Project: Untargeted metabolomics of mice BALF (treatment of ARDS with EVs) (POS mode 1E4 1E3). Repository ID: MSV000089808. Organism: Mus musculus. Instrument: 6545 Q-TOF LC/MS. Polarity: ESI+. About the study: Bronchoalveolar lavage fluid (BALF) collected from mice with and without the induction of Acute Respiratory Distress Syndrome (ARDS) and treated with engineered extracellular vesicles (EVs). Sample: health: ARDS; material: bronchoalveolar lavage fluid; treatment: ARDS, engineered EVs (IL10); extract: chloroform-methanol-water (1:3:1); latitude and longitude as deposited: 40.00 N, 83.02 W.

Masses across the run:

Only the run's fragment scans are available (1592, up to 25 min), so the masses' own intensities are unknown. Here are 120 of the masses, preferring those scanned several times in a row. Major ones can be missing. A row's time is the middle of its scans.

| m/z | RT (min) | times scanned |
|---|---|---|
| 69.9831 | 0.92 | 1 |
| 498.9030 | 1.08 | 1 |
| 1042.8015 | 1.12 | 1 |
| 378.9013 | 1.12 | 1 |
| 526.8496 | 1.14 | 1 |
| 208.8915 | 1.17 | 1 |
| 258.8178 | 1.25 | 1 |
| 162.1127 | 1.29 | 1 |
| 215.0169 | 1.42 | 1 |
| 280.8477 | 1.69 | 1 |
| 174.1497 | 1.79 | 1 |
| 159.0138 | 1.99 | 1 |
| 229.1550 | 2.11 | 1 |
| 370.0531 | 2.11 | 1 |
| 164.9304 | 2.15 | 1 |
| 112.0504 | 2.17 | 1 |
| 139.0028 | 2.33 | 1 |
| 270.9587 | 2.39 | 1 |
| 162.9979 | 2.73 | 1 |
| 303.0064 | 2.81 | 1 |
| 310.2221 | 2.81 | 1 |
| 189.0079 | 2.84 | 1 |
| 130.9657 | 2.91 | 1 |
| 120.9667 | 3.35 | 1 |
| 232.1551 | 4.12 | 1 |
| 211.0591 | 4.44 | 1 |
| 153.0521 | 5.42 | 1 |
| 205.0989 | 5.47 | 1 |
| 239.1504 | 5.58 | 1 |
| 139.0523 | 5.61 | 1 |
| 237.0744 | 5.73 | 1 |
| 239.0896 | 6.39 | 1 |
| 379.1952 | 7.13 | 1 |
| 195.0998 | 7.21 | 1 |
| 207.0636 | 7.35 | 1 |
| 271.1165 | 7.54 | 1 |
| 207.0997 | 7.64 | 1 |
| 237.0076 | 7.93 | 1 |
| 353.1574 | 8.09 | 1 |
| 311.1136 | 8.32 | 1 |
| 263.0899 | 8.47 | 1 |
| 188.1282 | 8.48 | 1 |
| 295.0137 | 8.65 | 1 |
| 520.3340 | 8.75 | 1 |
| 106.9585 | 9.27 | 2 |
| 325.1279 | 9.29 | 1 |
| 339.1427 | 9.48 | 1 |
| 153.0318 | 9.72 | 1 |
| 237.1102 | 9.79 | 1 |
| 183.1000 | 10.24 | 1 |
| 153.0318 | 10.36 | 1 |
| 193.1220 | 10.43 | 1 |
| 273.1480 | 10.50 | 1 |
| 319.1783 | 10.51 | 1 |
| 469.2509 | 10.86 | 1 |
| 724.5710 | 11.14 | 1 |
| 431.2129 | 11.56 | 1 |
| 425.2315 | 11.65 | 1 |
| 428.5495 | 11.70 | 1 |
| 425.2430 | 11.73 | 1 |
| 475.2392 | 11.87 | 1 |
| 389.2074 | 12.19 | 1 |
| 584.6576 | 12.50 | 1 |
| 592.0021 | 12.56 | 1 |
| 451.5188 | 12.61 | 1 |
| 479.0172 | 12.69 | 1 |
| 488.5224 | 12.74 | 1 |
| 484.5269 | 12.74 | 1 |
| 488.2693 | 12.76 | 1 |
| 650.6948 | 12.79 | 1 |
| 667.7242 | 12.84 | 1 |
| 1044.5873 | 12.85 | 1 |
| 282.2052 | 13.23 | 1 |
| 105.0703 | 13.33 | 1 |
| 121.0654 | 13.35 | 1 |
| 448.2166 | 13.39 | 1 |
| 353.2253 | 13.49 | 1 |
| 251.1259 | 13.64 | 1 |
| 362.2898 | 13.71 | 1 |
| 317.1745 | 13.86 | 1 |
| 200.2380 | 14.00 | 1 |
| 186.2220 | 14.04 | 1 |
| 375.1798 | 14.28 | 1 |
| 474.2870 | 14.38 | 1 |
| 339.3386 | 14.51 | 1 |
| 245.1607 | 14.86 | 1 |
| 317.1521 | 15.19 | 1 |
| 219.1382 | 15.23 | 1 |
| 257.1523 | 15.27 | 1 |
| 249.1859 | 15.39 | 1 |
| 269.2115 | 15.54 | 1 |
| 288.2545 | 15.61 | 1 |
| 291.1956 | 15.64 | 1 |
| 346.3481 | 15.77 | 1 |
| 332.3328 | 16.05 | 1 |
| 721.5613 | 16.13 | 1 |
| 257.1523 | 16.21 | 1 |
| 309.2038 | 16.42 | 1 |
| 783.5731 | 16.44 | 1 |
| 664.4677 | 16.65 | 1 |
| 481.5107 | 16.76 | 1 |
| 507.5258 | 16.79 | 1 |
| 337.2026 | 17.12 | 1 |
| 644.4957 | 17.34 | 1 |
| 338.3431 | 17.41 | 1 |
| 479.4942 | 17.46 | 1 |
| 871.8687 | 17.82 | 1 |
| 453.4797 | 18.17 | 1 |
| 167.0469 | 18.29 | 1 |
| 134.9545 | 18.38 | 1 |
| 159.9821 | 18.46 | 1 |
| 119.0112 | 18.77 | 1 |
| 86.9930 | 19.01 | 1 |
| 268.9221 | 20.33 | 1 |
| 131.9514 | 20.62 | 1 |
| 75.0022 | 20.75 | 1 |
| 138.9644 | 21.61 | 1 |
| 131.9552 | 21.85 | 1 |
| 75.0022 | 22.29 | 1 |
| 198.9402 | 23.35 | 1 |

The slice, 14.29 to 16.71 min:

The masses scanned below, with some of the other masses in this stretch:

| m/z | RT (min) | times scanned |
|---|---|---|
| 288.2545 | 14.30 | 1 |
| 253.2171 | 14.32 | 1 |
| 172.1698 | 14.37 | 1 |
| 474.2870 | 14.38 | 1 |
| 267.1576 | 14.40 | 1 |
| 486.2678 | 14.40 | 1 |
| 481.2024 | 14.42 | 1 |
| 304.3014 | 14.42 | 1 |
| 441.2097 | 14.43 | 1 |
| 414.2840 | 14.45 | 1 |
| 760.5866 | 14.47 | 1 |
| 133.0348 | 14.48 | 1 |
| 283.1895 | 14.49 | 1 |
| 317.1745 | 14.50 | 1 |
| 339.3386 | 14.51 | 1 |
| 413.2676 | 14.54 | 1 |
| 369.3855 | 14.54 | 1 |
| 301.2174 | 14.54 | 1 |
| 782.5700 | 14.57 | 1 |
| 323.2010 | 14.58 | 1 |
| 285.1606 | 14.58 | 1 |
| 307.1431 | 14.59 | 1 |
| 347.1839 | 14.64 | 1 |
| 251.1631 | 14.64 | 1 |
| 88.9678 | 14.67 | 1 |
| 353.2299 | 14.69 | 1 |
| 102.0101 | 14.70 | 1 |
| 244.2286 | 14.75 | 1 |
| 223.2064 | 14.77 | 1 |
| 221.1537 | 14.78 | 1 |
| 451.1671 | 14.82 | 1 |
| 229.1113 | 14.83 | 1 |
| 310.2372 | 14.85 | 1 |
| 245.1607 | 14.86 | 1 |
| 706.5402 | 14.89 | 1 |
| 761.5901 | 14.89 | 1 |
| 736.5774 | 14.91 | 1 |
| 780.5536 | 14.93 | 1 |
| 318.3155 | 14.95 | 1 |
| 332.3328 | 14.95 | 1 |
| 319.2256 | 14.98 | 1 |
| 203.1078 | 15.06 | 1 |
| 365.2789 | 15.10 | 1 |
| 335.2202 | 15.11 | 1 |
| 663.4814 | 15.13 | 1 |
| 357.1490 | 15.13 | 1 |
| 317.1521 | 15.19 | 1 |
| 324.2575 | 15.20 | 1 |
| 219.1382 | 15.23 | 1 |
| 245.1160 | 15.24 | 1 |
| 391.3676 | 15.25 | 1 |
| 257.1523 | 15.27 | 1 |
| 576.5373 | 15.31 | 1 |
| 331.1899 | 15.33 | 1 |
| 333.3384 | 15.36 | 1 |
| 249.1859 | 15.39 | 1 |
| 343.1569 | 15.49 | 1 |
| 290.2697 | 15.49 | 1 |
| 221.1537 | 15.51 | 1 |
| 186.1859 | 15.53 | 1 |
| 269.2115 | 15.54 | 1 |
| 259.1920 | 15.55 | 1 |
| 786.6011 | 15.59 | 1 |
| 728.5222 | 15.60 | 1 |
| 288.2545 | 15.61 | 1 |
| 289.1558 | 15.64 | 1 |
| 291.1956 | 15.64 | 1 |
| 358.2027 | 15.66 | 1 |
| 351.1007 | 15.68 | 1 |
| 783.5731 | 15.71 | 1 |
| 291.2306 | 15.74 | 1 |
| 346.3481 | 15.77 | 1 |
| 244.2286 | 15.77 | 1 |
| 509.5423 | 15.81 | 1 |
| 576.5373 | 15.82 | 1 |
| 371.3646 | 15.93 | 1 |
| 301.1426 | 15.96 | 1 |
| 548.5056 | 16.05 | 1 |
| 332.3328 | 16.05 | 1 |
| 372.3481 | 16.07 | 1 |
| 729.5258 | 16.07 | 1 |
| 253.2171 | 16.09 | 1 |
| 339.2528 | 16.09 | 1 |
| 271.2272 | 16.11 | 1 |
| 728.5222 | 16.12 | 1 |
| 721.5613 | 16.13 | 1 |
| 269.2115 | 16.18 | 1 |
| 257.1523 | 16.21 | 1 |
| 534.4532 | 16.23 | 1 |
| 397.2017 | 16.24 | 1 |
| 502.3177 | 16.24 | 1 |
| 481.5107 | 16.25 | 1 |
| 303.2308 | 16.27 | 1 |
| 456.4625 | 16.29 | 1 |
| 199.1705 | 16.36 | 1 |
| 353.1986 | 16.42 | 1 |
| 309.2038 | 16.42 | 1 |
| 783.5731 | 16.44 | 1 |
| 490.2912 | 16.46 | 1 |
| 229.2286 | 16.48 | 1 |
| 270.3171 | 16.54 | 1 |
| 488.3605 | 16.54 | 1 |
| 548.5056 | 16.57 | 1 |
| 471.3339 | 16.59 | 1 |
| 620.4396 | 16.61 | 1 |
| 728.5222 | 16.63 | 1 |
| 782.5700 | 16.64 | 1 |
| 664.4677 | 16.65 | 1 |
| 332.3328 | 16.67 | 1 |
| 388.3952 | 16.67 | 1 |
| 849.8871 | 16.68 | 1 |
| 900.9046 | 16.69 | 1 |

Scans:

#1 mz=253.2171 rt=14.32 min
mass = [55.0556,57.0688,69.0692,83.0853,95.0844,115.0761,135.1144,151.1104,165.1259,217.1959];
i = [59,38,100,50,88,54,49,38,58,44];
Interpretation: Ion formula C16H29O2+; adduct and structure open.

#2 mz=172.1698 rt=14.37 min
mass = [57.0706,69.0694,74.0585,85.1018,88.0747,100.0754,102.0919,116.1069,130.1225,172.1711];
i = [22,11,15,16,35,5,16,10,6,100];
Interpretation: Ion formula C10H22NO+; adduct and structure open. Likely class: Fatty Acyls.
Peak assignments:
- 57.0706 C4H9+
- 69.0694 C5H9+
- 85.1018 C6H13+
- 100.0754 C5H10NO+
- 102.0919 C5H12NO+
- 116.1069 C6H14NO+
- 130.1225 C7H16NO+
- 172.1711 precursor

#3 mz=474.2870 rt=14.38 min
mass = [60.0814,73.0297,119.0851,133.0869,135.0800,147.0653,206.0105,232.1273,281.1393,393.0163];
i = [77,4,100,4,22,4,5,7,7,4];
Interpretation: Ion formula probably C27H40NO6+.
Peak assignments:
- 60.0814 C3H10N+
- 119.0851 C9H11+
- 135.0800 C9H11O+
- 147.0653 C6H11O4+
- 281.1393 C15H21O5+

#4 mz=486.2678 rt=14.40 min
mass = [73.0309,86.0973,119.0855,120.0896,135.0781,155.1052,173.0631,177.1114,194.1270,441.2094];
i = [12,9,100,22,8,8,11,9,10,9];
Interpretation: Ion formula probably C29H33FN5O+.
Peak assignments:
- 86.0973 C5H12N+
- 119.0855 C9H11+
- 173.0631 C11H8FN+•
- 441.2094 C27H26FN4O+

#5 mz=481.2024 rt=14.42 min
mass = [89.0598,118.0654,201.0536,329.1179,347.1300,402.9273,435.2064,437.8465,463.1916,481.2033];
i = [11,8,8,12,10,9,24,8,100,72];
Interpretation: Losses from the precursor: H2O to 463.1916. Formula: undetermined. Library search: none.

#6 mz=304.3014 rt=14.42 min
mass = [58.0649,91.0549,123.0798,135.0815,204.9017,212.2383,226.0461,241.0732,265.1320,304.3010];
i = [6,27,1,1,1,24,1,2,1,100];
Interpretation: [M]+ of C21H38N: Benzododecinium, CCCCCCCCCCCC[N+](C)(C)Cc1ccccc1, or an isomer much like it. Likely class: Benzene and substituted derivatives.
Peak assignments:
- 58.0649 C3H8N+
- 91.0549 C7H7+
- 212.2383 C14H30N+
- 304.3010 precursor

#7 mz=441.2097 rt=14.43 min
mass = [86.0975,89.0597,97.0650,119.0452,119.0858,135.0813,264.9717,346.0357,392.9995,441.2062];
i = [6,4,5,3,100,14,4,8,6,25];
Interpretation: Formula: undetermined. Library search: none.

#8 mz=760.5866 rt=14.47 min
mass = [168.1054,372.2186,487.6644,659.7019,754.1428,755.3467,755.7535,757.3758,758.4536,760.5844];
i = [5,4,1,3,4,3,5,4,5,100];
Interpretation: Ion formula probably C42H83NO8P+.

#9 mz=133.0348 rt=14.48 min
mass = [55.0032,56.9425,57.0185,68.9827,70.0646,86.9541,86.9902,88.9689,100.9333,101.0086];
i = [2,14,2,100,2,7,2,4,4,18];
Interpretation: Likely magnesium adduct ion: MgC3H9O4+.

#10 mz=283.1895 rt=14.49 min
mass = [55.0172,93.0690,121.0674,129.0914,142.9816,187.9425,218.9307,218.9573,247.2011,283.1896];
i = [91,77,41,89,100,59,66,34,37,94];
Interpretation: Formula: undetermined. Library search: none.

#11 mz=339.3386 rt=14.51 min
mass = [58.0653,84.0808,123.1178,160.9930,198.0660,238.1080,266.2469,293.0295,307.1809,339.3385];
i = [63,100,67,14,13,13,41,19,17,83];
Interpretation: Likely formula C21H42N2O ([M+H]+, ion C21H43N2O+).
Peak assignments:
- 58.0653 C3H8N+
- 84.0808 C5H10N+
- 123.1178 C9H15+
- 339.3385 precursor
Structure candidates for C21H42N2O [M+H]+, most likely first:
- N-(2,2,6,6-tetramethylpiperidin-4-yl)dodecanamide, CCCCCCCCCCCC(=O)NC1CC(C)(C)NC(C)(C)C1 0.15
- not listed 0.85

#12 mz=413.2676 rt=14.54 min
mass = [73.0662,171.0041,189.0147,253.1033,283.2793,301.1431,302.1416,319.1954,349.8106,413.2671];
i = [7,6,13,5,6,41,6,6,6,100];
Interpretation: Ion formula C24H38NaO4+; adduct and structure open.

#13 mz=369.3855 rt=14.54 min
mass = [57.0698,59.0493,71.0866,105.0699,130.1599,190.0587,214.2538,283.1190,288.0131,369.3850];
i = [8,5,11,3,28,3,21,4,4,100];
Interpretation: Ion formula probably C23H49N2O+. This scan alone may not settle the call.
Peak assignments:
- 57.0698 C4H9+
- 59.0493 C3H7O+
- 71.0866 C5H11+
- 105.0699 C8H9+
- 130.1599 C8H20N+
- 214.2538 C14H32N+
- 369.3850 precursor
Structure candidates for C23H48N2O [M+H]+, most likely first:
- Stearamidopropyl dimethylamine, CCCCCCCCCCCCCCCCCC(=O)NCCCN(C)C 0.06
- 1-octyl-3-tetradecylurea, CCCCCCCCCCCCCCNC(=O)NCCCCCCCC 0.05
- not listed 0.89

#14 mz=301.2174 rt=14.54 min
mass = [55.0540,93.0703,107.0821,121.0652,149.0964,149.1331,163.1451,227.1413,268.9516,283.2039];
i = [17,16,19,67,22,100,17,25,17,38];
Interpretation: [M+H]+ of C20H28O2; a weak lead is Methandrostenolone, CC12C=CC(=O)C=C1CCC1C2CCC2(C)C1CCC2(C)O or something close to it.

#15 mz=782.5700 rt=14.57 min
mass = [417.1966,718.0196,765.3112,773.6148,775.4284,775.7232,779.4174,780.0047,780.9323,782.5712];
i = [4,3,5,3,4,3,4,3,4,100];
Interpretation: Ion formula C42H82NNaO8P+; adduct and structure open. This scan alone may not settle the call.

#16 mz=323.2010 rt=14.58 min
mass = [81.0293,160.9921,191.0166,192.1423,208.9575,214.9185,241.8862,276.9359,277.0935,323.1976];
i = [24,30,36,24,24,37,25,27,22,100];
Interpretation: Ion formula probably C20H28NaO2+. Another ion of the same compound would help confirm this. Some main peaks are unassigned, so the spectrum may be mixed.

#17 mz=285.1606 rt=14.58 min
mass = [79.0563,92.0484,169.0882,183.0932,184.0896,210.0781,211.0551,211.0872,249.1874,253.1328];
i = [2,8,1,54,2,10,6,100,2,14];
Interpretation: Likely formula C17H20N2O2 ([M+H]+, ion C17H21N2O2+). This scan alone may not settle the call.
Peak assignments:
- 211.0872 C13H11N2O+

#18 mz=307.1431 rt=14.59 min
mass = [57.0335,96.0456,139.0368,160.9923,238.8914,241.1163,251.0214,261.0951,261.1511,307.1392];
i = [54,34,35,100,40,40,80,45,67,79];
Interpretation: Comes out with scan 17, and the two masses fit one molecule, C17H20N2O2, as [M+H]+ there and [M+Na]+ here. The ion is then C17H20N2NaO2+.

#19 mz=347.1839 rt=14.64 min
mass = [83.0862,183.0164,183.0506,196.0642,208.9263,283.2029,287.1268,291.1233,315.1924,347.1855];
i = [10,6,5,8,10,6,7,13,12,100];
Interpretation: Formula: undetermined. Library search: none.

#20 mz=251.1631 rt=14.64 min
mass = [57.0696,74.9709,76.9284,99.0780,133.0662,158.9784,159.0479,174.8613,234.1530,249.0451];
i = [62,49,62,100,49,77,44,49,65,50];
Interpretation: Formula: undetermined. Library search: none.

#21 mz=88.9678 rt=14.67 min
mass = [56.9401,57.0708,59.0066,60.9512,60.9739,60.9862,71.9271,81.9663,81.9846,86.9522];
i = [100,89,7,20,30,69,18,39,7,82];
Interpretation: Reads as inorganic or metal-containing ion.

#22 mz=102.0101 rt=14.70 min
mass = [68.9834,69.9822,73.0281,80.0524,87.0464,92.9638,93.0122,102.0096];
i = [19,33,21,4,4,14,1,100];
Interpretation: Reads as inorganic or metal-containing ion.

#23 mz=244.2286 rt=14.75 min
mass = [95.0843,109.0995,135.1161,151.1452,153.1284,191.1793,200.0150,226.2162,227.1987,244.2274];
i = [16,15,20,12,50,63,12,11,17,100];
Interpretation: Ion formula C14H30NO2+; adduct and structure open. Another ion of the same compound would help confirm this.

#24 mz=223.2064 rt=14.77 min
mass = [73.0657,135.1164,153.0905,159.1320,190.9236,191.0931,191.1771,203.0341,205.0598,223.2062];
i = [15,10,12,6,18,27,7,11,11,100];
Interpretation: Likely formula C15H26O ([M+H]+, ion C15H27O+).

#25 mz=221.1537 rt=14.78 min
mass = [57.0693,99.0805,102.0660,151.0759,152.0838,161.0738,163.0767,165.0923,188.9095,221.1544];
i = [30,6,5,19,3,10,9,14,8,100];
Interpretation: Likely 2,6-Di-tert-butyl-1,4-benzoquinone, CC(C)(C)C1=CC(=O)C=C(C(C)(C)C)C1=O (C14H20O2, [M+H]+). Likely class: Prenol lipids. This scan alone may not settle the call.
Peak assignments:
- 57.0693 C4H9+ (*C(C)(C)C)
- 99.0805 C6H11O+
- 151.0759 C9H11O2+
- 152.0838 C9H12O2+•
- 163.0767 C10H11O2+ (*C1=CC(=O)C=C(C(C)(C)C)C1=O)
- 165.0923 C10H13O2+ (*C1=CC(=O)C=C(C(C)(C)C)C1=O)
- 221.1544 precursor
Structure candidates for C14H20O2 [M+H]+, most likely first:
- 2,6-Di-tert-butyl-1,4-benzoquinone, CC(C)(C)C1=CC(=O)C=C(C(C)(C)C)C1=O 0.74
- CC(C)(C)C1=CC(=O)C(C(C)(C)C)=CC1=O 0.08
- not listed 0.18

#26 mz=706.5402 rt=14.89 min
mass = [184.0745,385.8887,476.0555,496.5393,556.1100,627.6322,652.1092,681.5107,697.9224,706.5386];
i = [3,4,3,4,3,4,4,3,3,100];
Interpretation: Fragments are those of a phosphatidylcholine. Mass fits PC 30:0, C38H76NO8P, as [M+H]+.
Peak assignments:
- 184.0745 C5H15NO4P+
- 706.5386 precursor

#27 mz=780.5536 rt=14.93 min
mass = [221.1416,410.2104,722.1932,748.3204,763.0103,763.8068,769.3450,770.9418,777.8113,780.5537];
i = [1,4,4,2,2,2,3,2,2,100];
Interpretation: Ion formula probably C42H80NNaO8P+. This scan alone may not settle the call.

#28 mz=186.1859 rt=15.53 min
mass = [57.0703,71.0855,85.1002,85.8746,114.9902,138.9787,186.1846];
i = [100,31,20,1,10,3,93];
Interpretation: Ion formula C11H24NO+; adduct and structure open.
Peak assignments:
- 57.0703 C4H9+
- 71.0855 C5H11+
- 186.1846 precursor

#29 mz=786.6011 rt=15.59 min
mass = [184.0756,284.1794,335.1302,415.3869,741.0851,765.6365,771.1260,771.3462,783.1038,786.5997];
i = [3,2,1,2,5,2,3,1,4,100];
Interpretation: Ion formula probably C44H85NO8P+. This scan alone may not settle the call.

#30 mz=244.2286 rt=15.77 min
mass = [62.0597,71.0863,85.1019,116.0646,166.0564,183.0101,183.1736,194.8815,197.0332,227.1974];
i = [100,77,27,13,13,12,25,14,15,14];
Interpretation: [M+H]+ of NAE 12:0, C14H29NO2 (rule-based lipid annotation).
Peak assignments:
- 62.0597 C2H8NO+
- 71.0863 C5H11+
- 85.1019 C6H13+

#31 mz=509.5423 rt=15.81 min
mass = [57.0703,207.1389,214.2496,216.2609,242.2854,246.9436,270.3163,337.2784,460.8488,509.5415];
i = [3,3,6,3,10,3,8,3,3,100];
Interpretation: Formula: undetermined. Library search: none.

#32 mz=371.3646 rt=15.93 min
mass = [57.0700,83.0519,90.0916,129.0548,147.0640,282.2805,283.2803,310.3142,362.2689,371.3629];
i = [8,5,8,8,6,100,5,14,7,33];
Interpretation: Ion formula probably C22H47N2O2+.
Peak assignments:
- 57.0700 C4H9+
- 90.0916 C4H12NO+
- 282.2805 C18H36NO+
- 371.3629 precursor

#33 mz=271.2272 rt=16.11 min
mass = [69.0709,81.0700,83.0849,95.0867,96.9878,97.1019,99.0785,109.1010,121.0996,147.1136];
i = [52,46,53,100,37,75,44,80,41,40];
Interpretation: Ion formula C16H31O3+; adduct and structure open.
Peak assignments:
- 69.0709 C5H9+
- 81.0700 C6H9+
- 83.0849 C6H11+
- 95.0867 C7H11+
- 97.1019 C7H13+
- 109.1010 C8H13+

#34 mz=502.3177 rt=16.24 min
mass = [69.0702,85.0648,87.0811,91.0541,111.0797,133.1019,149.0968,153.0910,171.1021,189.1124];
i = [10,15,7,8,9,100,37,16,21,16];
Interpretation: Likely CCCc1ccc(C2OC(C(O)CO)C3OC(c4ccc(CCC)cc4)OC(CCC)C3O2)cc1 (C29H40O6, [M+NH4]+). Likely class: Benzene and substituted derivatives.
Peak assignments:
- 69.0702 C5H9+
- 85.0648 C5H9O+
- 87.0811 C5H11O+
- 91.0541 C7H7+ benzyl/tropylium
- 111.0797 C7H11O+
- 133.1019 C10H13+
- 149.0968 C10H13O+
- 153.0910 C9H13O2+
- 171.1021 C9H15O3+
- 189.1124 C9H17O4+
Structure candidates for C29H40O6 [M+NH4]+, most likely first:
- CCCc1ccc(C2OC(C(O)CO)C3OC(c4ccc(CCC)cc4)OC(CCC)C3O2)cc1 0.77
- not listed 0.23

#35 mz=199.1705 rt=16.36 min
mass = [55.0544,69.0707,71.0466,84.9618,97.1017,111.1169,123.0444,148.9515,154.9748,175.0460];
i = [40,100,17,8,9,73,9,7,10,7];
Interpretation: Ion formula C12H23O2+; adduct and structure open.
Peak assignments:
- 55.0544 C4H7+
- 69.0707 C5H9+
- 97.1017 C7H13+
- 111.1169 C8H15+
Structure candidates for C12H24O3 [M+H-H2O]+, most likely first:
- CC(C)C(=O)OCC(C)(C)C(O)C(C)C 0.16
- not listed 0.84

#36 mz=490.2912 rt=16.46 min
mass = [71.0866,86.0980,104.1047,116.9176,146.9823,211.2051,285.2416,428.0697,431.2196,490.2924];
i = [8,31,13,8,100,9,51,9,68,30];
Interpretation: A weak lead: LPC 14:0, C22H46NO7P, [M+Na]+.
Peak assignments:
- 71.0866 C5H11+
- 146.9823 C2H5NaO4P+
- 211.2051 C14H27O+
- 431.2196 C19H37NaO7P+
- 490.2924 precursor

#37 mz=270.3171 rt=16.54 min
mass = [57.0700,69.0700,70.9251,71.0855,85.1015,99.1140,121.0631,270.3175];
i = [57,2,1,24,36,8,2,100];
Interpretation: Ion formula C18H40N+; adduct and structure open. Likely class: Organonitrogen compounds.
Peak assignments:
- 57.0700 C4H9+
- 71.0855 C5H11+
- 85.1015 C6H13+
- 270.3175 precursor

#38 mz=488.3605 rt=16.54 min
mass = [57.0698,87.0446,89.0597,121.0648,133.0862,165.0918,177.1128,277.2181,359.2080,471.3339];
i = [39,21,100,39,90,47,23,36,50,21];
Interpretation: Likely CC(C)(C)CC(C)(C)c1ccc(OCCOCCOCCOCCOCCOCCO)cc1 (C26H46O7, [M+NH4]+). Likely class: Benzene and substituted derivatives.
Peak assignments:
- 57.0698 C4H9+ (*C(C)(C)C)
- 87.0446 C4H7O2+
- 121.0648 C8H9O+
- 165.0918 C10H13O2+
- 359.2080 C18H31O7+ (*c1ccc(OCCOCCOCCOCCOCCOCCO)cc1)
- 471.3339 C26H47O7+
Structure candidates for C26H46O7 [M+NH4]+, most likely first:
- CC(C)(C)CC(C)(C)c1ccc(OCCOCCOCCOCCOCCOCCO)cc1 0.77
- not listed 0.23

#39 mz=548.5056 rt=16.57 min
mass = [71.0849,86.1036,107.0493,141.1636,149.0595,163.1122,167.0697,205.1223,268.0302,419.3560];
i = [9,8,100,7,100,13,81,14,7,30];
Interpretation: [M+NH4]+ of C35H62O3: Irganox 1076, CCCCCCCCCCCCCCCCCCOC(=O)CCc1cc(C(C)(C)C)c(O)c(C(C)(C)C)c1, or an isomer much like it. Likely class: Fatty Acyls.
Peak assignments:
- 71.0849 C5H11+
- 107.0493 C7H7O+
- 141.1636 C10H21+
- 149.0595 C9H9O2+
- 163.1122 C11H15O+
- 167.0697 C9H11O3+
- 205.1223 C13H17O2+
Structure candidates for C35H62O3 [M+NH4]+, most likely first:
- Irganox 1076, CCCCCCCCCCCCCCCCCCOC(=O)CCc1cc(C(C)(C)C)c(O)c(C(C)(C)C)c1 0.36
- octadecyl 3-(2,3-ditert-butyl-4-hydroxyphenyl)propanoate, CCCCCCCCCCCCCCCCCCOC(=O)CCc1ccc(O)c(C(C)(C)C)c1C(C)(C)C 0.05
- not listed 0.59

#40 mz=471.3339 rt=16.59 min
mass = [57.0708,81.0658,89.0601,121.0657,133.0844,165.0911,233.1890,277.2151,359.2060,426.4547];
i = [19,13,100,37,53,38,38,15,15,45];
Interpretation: Appears at about the same time as scan 38, and the two masses fit one molecule, C26H46O7, as [M+NH4]+ there and [M+H]+ here. That would make the ion C26H47O7+.
Peak assignments:
- 57.0708 C4H9+
- 121.0657 C8H9O+
- 165.0911 C10H13O2+
- 359.2060 C18H31O7+

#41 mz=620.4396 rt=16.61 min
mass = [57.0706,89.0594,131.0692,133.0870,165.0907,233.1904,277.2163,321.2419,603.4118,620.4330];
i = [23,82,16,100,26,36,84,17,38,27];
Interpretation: Likely formula C32H58O10 ([M+NH4]+, ion C32H62NO10+). Likely class: Phenol ethers.
Peak assignments:
- 57.0706 C4H9+
- 89.0594 C4H9O2+
- 133.0870 C6H13O3+
- 165.0907 C10H13O2+
- 233.1904 C16H25O+
- 277.2163 C18H29O2+
- 321.2419 C20H33O3+
- 603.4118 C32H59O10+
- 620.4330 precursor
Structure candidates for C32H58O10 [M+NH4]+, most likely first:
- CCCCCCCCc1ccc(OCCOCCOCCOCCOCCOCCOCCOCCOCCO)cc1 0.43
- CC(C)CCCCCc1ccc(OCCOCCOCCOCCOCCOCCOCCOCCOCCO)cc1 0.11
- not listed 0.46

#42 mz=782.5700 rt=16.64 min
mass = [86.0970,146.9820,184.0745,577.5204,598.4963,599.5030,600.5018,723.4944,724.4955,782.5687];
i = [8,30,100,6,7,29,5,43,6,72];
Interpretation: C42H82NO8P, [M+Na]+: PC 34:1 or an isomer (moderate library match).
Peak assignments:
- 86.0970 C5H12N+
- 146.9820 C2H5NaO4P+
- 723.4944 C39H73NaO8P+
- 782.5687 precursor

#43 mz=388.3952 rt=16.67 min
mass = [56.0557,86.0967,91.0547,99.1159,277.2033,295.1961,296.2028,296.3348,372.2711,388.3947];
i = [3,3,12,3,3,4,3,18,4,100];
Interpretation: Ion formula C27H50N+; adduct and structure open.

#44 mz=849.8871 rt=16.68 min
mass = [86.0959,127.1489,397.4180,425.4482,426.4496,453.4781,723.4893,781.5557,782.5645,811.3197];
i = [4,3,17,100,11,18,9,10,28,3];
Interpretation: Ion formula probably C54H113N4O2+. Another ion of the same compound would help confirm this.
Peak assignments:
- 86.0959 C5H12N+
- 425.4482 C27H57N2O+
- 453.4781 C29H61N2O+

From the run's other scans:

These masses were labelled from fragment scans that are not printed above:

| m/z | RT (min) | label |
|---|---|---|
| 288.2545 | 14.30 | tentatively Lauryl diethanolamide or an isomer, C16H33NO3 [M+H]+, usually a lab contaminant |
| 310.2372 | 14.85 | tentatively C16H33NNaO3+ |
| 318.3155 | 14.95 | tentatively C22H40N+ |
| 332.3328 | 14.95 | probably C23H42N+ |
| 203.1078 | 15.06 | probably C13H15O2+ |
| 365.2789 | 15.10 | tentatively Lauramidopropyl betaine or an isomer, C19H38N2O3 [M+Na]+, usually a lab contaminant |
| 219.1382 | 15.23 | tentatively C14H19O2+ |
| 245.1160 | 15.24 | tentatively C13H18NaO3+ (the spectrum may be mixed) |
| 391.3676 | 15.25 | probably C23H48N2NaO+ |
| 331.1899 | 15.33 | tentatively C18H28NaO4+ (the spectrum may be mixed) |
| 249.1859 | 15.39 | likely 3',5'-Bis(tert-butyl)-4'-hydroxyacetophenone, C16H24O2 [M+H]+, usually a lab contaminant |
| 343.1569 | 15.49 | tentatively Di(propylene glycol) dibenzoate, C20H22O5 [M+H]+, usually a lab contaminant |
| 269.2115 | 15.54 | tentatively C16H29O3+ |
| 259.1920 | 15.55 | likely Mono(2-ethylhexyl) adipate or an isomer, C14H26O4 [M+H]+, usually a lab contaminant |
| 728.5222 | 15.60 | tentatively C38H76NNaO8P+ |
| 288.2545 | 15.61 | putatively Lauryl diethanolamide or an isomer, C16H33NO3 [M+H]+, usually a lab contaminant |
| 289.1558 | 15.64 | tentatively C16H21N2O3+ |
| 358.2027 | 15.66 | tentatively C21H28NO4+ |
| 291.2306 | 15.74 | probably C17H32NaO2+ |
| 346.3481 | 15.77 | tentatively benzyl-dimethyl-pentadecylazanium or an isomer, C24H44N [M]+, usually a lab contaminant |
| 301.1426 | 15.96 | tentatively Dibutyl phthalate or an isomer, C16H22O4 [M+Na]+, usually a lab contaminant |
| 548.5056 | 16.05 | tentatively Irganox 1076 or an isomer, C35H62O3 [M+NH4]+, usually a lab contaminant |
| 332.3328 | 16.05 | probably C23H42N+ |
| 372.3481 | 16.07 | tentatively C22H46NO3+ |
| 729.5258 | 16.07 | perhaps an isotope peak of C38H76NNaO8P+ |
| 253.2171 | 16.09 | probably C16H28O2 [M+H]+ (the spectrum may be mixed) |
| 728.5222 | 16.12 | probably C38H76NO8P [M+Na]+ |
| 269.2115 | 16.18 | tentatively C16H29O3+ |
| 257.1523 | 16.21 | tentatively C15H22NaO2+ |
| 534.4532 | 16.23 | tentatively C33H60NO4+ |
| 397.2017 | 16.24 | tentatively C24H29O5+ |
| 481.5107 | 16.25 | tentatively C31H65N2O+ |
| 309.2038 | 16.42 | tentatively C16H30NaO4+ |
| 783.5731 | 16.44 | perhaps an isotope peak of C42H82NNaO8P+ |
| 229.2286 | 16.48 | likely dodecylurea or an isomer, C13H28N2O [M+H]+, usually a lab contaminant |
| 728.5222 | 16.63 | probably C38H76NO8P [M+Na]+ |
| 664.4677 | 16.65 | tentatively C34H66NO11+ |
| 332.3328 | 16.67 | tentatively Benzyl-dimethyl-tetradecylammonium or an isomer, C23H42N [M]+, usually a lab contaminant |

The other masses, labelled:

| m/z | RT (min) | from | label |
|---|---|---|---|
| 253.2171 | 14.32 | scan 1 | probably C16H29O2+ |
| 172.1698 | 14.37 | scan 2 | C10H22NO+ |
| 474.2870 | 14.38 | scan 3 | tentatively C27H40NO6+ |
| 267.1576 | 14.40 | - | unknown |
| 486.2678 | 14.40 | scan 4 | tentatively C29H33FN5O+ |
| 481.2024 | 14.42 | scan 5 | unknown |
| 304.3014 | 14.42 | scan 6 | Benzododecinium or an isomer, C21H38N [M]+, usually a lab contaminant |
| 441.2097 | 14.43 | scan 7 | unknown |
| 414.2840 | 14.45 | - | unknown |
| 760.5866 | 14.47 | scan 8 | tentatively C42H83NO8P+ |
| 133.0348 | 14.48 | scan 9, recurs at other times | probably a magnesium adduct ion (perhaps background, or a peak's tail) |
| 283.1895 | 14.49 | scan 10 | unknown |
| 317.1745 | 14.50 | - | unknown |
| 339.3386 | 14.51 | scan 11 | probably C21H42N2O [M+H]+ |
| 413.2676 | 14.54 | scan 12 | probably C24H38NaO4+ |
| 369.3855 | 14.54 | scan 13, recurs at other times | tentatively C23H49N2O+ (perhaps background, or a peak's tail) |
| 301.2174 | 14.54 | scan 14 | tentatively Methandrostenolone or an isomer, C20H28O2 [M+H]+ |
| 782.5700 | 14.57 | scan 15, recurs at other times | probably C42H82NNaO8P+ (perhaps background, or a peak's tail) |
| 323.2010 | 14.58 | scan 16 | tentatively C20H28NaO2+ (the spectrum may be mixed) |
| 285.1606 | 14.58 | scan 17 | probably C17H20N2O2 [M+H]+ |
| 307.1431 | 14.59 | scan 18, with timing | probably [M+Na]+ of the molecule that gives 285.1606 (C17H20N2O2) |
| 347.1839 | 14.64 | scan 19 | unknown |
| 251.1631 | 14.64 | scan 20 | unknown |
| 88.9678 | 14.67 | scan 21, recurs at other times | probably an inorganic or metal-containing ion (perhaps background, or a peak's tail) |
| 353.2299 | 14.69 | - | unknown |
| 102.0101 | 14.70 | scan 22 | probably an inorganic or metal-containing ion |
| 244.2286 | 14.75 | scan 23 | probably C14H30NO2+ |
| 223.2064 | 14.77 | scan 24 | probably C15H26O [M+H]+ |
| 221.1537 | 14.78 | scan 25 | likely 2,6-Di-tert-butyl-1,4-benzoquinone, C14H20O2 [M+H]+, usually a lab contaminant |
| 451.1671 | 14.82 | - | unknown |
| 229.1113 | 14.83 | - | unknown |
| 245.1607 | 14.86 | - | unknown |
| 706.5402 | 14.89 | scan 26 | PC 30:0, C38H76NO8P [M+H]+ |
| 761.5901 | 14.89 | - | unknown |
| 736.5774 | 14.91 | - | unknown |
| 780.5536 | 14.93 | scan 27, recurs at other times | tentatively C42H80NNaO8P+ (perhaps background, or a peak's tail) |
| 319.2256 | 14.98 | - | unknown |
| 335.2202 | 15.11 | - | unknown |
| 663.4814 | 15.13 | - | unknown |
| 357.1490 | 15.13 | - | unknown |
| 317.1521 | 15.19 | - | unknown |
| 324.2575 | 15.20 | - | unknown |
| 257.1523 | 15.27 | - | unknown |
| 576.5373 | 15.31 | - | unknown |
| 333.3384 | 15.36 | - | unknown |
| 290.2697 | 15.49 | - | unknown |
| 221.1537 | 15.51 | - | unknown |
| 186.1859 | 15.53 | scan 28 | C11H24NO+ |
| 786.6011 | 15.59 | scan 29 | tentatively C44H85NO8P+ |
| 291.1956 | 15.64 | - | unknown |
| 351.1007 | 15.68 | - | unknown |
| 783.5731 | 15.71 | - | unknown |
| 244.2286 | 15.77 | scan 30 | NAE 12:0, C14H29NO2 [M+H]+ |
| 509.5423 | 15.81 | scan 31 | unknown |
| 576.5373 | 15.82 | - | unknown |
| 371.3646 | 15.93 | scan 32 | tentatively C22H47N2O2+ |
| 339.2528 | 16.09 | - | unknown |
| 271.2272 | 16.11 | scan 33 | C16H31O3+ |
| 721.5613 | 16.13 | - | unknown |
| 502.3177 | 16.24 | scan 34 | likely CCCc1ccc(C2OC(C(O)CO)C3OC(c4ccc(CCC)cc4)OC(CCC)C3O2)cc1, C29H40O6 [M+NH4]+ |
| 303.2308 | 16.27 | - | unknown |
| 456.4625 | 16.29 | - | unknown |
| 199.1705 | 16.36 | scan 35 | C12H23O2+ |
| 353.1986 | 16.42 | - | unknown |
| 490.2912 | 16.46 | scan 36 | tentatively LPC 14:0, C22H46NO7P [M+Na]+ |
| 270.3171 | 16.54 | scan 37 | C18H40N+ |
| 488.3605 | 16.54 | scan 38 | likely CC(C)(C)CC(C)(C)c1ccc(OCCOCCOCCOCCOCCOCCO)cc1, C26H46O7 [M+NH4]+, usually a lab contaminant |
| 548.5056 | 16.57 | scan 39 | Irganox 1076 or an isomer, C35H62O3 [M+NH4]+, usually a lab contaminant |
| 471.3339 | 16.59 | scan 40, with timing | probably [M+H]+ of the molecule that gives 488.3605 (C26H46O7), usually a lab contaminant |
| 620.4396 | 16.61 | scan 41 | probably C32H58O10 [M+NH4]+ |
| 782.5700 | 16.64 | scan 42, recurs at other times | tentatively PC 34:1 or an isomer, C42H82NO8P [M+Na]+ (perhaps background, or a peak's tail) |
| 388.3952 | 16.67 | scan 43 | probably C27H50N+ |
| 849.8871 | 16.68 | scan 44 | tentatively C54H113N4O2+ |
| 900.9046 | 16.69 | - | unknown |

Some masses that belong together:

- At 14.58 min, 2 masses probably come from one molecule, C17H20N2O2: 285.1606 [M+H]+ and 307.1431 [M+Na]+.
- At 16.54 min, 2 masses probably come from one molecule, likely CC(C)(C)CC(C)(C)c1ccc(OCCOCCOCCOCCOCCOCCO)cc1 (C26H46O7), usually a lab contaminant: 488.3605 [M+NH4]+ and 471.3339 [M+H]+.